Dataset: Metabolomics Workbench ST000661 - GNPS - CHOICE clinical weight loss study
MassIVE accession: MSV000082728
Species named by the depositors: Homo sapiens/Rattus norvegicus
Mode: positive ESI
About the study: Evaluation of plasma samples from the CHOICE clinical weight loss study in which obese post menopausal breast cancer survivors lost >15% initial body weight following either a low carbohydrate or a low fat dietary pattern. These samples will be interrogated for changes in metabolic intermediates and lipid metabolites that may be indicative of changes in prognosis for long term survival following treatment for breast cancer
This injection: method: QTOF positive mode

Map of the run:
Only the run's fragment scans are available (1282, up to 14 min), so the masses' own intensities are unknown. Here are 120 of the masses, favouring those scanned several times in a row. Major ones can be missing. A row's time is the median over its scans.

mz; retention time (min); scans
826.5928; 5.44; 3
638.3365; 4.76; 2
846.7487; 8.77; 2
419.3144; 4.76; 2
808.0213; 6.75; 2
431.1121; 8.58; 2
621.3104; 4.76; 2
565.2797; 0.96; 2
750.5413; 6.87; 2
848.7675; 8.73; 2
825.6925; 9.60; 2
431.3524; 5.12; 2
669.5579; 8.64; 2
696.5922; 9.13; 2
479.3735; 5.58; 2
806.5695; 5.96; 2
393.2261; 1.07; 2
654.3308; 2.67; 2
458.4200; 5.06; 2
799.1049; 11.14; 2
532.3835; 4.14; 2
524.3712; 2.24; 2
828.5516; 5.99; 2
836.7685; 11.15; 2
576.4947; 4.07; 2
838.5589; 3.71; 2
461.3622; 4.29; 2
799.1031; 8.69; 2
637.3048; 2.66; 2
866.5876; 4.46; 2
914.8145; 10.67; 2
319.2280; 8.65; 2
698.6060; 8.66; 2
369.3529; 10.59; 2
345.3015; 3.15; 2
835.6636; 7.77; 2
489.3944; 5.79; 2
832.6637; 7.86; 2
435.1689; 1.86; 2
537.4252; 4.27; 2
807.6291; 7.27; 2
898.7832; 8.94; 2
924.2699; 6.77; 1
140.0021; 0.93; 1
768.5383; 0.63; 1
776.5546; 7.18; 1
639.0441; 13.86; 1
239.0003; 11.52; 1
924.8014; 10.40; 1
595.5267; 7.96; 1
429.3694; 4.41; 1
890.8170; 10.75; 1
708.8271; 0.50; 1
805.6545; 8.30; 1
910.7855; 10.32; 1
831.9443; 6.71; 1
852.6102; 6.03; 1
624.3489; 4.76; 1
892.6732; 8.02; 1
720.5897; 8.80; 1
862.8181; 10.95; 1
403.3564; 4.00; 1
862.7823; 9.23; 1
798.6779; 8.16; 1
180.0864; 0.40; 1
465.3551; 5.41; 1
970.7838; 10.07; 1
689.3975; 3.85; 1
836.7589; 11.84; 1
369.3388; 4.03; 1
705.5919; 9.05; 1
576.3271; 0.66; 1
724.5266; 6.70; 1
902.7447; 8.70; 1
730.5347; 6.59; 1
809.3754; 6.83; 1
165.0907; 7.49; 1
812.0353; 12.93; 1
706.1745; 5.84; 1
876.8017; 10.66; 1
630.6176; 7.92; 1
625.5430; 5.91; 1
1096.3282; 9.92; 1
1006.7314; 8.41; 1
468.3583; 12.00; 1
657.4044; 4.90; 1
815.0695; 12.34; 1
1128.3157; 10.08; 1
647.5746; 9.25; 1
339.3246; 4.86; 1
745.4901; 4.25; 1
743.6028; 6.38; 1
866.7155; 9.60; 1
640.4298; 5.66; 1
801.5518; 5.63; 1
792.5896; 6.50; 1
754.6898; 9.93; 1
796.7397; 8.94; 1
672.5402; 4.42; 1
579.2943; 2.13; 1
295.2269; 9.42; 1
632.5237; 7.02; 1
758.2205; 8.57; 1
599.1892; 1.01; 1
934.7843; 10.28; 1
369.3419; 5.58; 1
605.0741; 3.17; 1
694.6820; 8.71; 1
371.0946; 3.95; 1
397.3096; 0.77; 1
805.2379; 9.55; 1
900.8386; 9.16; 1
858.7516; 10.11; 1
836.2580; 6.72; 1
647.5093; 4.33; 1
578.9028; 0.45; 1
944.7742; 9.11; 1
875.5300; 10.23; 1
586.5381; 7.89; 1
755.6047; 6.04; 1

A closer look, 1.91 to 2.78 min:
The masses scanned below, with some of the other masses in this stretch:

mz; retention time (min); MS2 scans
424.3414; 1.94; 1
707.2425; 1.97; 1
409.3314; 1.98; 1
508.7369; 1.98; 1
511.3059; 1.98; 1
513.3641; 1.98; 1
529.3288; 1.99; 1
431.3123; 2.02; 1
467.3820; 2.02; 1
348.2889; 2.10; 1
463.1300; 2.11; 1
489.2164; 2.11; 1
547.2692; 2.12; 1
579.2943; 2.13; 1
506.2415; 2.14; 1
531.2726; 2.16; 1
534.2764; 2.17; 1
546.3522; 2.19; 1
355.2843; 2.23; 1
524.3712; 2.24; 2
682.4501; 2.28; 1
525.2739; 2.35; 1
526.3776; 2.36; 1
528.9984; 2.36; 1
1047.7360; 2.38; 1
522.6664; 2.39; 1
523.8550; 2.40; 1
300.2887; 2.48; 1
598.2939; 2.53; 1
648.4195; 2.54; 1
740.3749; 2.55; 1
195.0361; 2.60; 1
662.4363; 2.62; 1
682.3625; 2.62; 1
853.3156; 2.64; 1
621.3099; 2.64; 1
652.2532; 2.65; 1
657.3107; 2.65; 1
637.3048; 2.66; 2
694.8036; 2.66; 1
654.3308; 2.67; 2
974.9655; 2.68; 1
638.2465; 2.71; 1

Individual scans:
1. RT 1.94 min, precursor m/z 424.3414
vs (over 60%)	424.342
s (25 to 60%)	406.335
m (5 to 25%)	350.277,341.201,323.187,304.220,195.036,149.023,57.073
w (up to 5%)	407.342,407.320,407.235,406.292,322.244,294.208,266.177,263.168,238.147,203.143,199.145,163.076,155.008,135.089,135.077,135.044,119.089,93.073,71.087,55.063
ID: Best ion formula, uncertain: C25H46NO4+.

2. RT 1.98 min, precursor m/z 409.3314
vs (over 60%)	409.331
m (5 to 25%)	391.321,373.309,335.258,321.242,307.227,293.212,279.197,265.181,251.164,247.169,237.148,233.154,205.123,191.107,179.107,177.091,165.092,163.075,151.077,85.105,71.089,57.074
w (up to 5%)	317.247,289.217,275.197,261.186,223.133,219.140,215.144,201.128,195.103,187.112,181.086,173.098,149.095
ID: Best ion formula, uncertain: C25H45O4+. This scan alone may not settle the call.
Peak assignments:
- m/z 151.077 C9H11O2+
- m/z 163.075 C10H11O2+
- m/z 165.092 C10H13O2+
- m/z 177.091 C11H13O2+
- m/z 179.107 C11H15O2+
- m/z 181.086 C10H13O3+
- m/z 187.112 C13H15O+
- m/z 191.107 C12H15O2+
- m/z 195.103 C11H15O3+
- m/z 201.128 C14H17O+
- m/z 205.123 C13H17O2+
- m/z 215.144 C15H19O+
- m/z 219.140 C14H19O2+
- m/z 223.133 C13H19O3+
- m/z 237.148 C14H21O3+
- m/z 251.164 C15H23O3+
- m/z 265.181 C16H25O3+
- m/z 279.197 C17H27O3+
- m/z 293.212 C18H29O3+
- m/z 307.227 C19H31O3+
- m/z 321.242 C20H33O3+ (loss of C5H12O)
- m/z 335.258 C21H35O3+ (loss of C4H10O)
- m/z 373.309 C25H41O2+ (loss of 2 H2O)
- m/z 391.321 C25H43O3+ (loss of H2O)
- m/z 409.331 C25H45O4+ (precursor)

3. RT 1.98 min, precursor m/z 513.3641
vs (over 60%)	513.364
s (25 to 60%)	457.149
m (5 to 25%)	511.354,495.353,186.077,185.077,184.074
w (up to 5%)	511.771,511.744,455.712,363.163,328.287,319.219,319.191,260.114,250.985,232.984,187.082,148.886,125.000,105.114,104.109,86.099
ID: Best ion formula, uncertain: C24H54N2O7P+. Another ion of the same compound would help confirm this.

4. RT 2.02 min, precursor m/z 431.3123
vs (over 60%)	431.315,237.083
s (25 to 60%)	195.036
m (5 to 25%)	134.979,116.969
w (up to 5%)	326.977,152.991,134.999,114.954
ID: Best ion formula, uncertain: C25H44NaO4+. Another ion of the same compound would help confirm this. Some main peaks are unassigned, so the spectrum may be mixed.

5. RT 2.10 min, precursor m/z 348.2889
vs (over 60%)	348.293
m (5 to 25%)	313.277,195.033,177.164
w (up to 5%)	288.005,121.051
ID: The ion is C22H38NO2+.
Peak assignments:
- m/z 177.164 C13H21+
- m/z 313.277 C22H35N+•
- m/z 348.293 C22H38NO2+ (precursor)

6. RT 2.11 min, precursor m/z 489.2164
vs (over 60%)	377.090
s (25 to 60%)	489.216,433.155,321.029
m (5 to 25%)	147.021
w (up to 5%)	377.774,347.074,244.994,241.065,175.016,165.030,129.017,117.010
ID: Best ion formula, uncertain: C23H39O7P2+. Another ion of the same compound would help confirm this.
Peak assignments:
- m/z 147.021 C5H8O3P+
- m/z 321.029 C11H15O7P2+
- m/z 377.090 C15H23O7P2+
- m/z 433.155 C19H31O7P2+ (loss of C4H8)
- m/z 489.216 C23H39O7P2+ (precursor)

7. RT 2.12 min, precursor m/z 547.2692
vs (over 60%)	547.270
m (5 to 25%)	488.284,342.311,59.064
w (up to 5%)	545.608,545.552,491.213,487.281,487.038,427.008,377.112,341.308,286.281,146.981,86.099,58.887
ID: Best ion formula, uncertain: C25H45N2O7P2+. Another ion of the same compound would help confirm this.

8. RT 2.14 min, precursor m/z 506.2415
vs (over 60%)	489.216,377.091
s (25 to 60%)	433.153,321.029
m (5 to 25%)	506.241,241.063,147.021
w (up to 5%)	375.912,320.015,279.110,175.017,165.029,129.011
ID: Likely formula C23H38O7P2 ([M+NH4]+, ion C23H42NO7P2+).
Peak assignments:
- m/z 147.021 C5H8O3P+
- m/z 241.063 C11H14O4P+
- m/z 321.029 C11H15O7P2+
- m/z 377.091 C15H23O7P2+
- m/z 433.153 C19H31O7P2+ (loss of C4H11N)
- m/z 489.216 C23H39O7P2+ (loss of NH3)
- m/z 506.241 C23H42NO7P2+ (precursor)
Ranked candidates for C23H38O7P2 [M+NH4]+:
- CC(C)(C)c1cc(C(C)(C)C)c(OP2OCC3(CO2)COP(=O)(O)OC3)c(C(C)(C)C)c1 (in silico), p=0.18
- not listed, p=0.82

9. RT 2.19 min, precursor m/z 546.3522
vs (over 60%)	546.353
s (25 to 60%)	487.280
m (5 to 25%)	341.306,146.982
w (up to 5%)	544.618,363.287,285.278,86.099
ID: Probably LPC 18:0, C26H54NO7P, as [M+Na]+.
Peak assignments:
- m/z 146.982 C2H5NaO4P+
- m/z 341.306 C21H41O3+
- m/z 487.280 C23H45NaO7P+ (loss of C3H9N)
- m/z 546.353 C26H54NNaO7P+ (precursor)

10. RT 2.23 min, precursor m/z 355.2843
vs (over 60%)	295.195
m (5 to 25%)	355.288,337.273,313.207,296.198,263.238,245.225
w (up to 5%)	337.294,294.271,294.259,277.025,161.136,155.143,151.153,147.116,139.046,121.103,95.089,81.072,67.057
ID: The ion is C21H39O4+. This scan alone may not settle the call. Some main peaks are unassigned, so the spectrum may be mixed.

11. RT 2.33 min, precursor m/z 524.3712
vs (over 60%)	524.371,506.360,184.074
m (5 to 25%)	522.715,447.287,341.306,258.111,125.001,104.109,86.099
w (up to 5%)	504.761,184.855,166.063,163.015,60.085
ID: Appears at about the same time as scan 9, and the two masses fit one molecule, C26H54NO7P, as [M+Na]+ there and [M+H]+ here. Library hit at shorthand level: LPC 18:0 | C26H54NO7P | [M+H]+. Belongs to lysophosphatidylcholine.
Peak assignments:
- m/z 125.001 C2H6O4P+
- m/z 166.063 C5H13NO3P+
- m/z 184.074 C5H15NO4P+
- m/z 258.111 C8H21NO6P+
- m/z 341.306 C21H41O3+
- m/z 447.287 C23H44O6P+
- m/z 506.360 C26H53NO6P+ (loss of H2O)
- m/z 524.371 C26H55NO7P+ (precursor)

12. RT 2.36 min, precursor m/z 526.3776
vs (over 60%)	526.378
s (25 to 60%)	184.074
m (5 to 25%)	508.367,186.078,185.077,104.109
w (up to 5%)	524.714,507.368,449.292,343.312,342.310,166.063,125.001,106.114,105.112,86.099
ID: Best ion formula, uncertain: C26H55NO7P+. The selected precursor is its M+2 isotope peak.

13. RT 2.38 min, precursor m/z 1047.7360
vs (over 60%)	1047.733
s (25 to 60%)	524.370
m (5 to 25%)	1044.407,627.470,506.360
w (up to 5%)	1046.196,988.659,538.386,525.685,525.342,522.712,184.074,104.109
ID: The ion is C52H109N2O14P2+.

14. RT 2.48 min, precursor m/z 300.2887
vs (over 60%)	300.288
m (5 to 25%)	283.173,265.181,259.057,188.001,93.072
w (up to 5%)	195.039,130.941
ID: Best ion formula, uncertain: C18H38NO2+.

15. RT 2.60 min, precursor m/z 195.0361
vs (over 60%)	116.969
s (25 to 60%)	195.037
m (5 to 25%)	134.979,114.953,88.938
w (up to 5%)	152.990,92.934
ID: Likely inorganic or metal-containing ion.

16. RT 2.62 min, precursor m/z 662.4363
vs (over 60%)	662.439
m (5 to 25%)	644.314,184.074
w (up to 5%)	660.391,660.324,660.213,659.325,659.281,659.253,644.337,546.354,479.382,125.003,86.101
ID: Best ion formula, uncertain: C34H65NO9P+.
Peak assignments:
- m/z 184.074 C5H15NO4P+
- m/z 662.439 C34H65NO9P+ (precursor)

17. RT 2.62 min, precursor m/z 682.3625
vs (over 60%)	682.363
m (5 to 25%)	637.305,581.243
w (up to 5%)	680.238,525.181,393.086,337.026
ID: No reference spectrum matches. Formula candidates: C31H56NO15+ 0.30. Precursor loses C2H7N to 637.305.

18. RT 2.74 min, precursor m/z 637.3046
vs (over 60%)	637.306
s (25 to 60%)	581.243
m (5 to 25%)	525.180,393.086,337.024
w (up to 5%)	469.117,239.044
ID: Best ion formula, uncertain: C33H51O8P2+. Another ion of the same compound would help confirm this.
Peak assignments:
- m/z 393.086 C15H23O8P2+
- m/z 469.117 C21H27O8P2+
- m/z 525.180 C25H35O8P2+
- m/z 581.243 C29H43O8P2+ (loss of C4H8)
- m/z 637.306 C33H51O8P2+ (precursor)

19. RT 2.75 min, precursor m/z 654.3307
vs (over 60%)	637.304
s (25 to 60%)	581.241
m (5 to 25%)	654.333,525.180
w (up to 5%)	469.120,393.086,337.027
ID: Best ion formula, uncertain: C33H54NO8P2+.
Peak assignments:
- m/z 525.180 C25H35O8P2+
- m/z 581.241 C29H43O8P2+ (loss of C4H11N)
- m/z 637.304 C33H51O8P2+ (loss of NH3)
- m/z 654.333 C33H54NO8P2+ (precursor)
Ranked candidates for C33H50O8P2 [M+NH4]+:
- CC(C)(C)c1ccc(OP2(=O)OCC3(CO2)COP(=O)(Oc2ccc(C(C)(C)C)cc2C(C)(C)C)OC3)c(C(C)(C)C)c1, p=0.38
- not listed, p=0.62

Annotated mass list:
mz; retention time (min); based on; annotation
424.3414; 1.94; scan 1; tentatively C25H46NO4+
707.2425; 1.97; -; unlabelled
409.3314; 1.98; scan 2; tentatively C25H45O4+
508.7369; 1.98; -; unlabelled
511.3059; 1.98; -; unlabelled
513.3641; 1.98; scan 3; tentatively C24H54N2O7P+
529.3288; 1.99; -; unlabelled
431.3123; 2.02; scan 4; tentatively C25H44NaO4+ (the spectrum may be mixed)
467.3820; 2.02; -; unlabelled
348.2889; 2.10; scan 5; C22H38NO2+
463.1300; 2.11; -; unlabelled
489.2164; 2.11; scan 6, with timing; probably [M+H]+ of the molecule that gives 506.2415 (C23H38O7P2)
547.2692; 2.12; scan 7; tentatively C25H45N2O7P2+
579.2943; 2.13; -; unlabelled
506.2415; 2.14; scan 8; probably C23H38O7P2 [M+NH4]+
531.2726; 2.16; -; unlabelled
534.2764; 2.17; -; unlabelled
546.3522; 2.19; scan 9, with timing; probably [M+Na]+ of the molecule that gives 524.3712 (putatively LPC 18:0)
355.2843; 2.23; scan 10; probably C21H39O4+ (the spectrum may be mixed)
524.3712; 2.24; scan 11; putatively LPC 18:0, C26H54NO7P [M+H]+
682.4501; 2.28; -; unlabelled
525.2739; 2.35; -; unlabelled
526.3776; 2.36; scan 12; perhaps an isotope peak of C26H55NO7P+
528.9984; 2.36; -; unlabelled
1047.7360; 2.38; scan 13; probably C52H109N2O14P2+
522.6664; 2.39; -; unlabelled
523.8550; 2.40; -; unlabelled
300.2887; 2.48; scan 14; tentatively C18H38NO2+
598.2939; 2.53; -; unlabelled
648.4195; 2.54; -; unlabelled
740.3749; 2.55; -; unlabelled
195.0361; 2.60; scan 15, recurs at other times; probably an inorganic or metal-containing ion (perhaps background, or a peak's tail)
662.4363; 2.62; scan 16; tentatively C34H65NO9P+
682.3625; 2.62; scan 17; unlabelled
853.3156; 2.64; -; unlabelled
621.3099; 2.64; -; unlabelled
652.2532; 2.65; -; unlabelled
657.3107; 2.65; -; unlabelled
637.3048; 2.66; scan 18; tentatively C33H51O8P2+
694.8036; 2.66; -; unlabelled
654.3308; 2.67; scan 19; tentatively C33H54NO8P2+
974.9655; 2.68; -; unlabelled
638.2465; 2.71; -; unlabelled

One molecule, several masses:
- At 2.14 min, 2 masses probably come from one molecule, C23H38O7P2: 506.2415 [M+NH4]+ and 489.2164 [M+H]+.
- At 2.24 min, 2 masses probably come from one molecule, putatively LPC 18:0 (C26H54NO7P): 524.3712 [M+H]+ and 546.3522 [M+Na]+.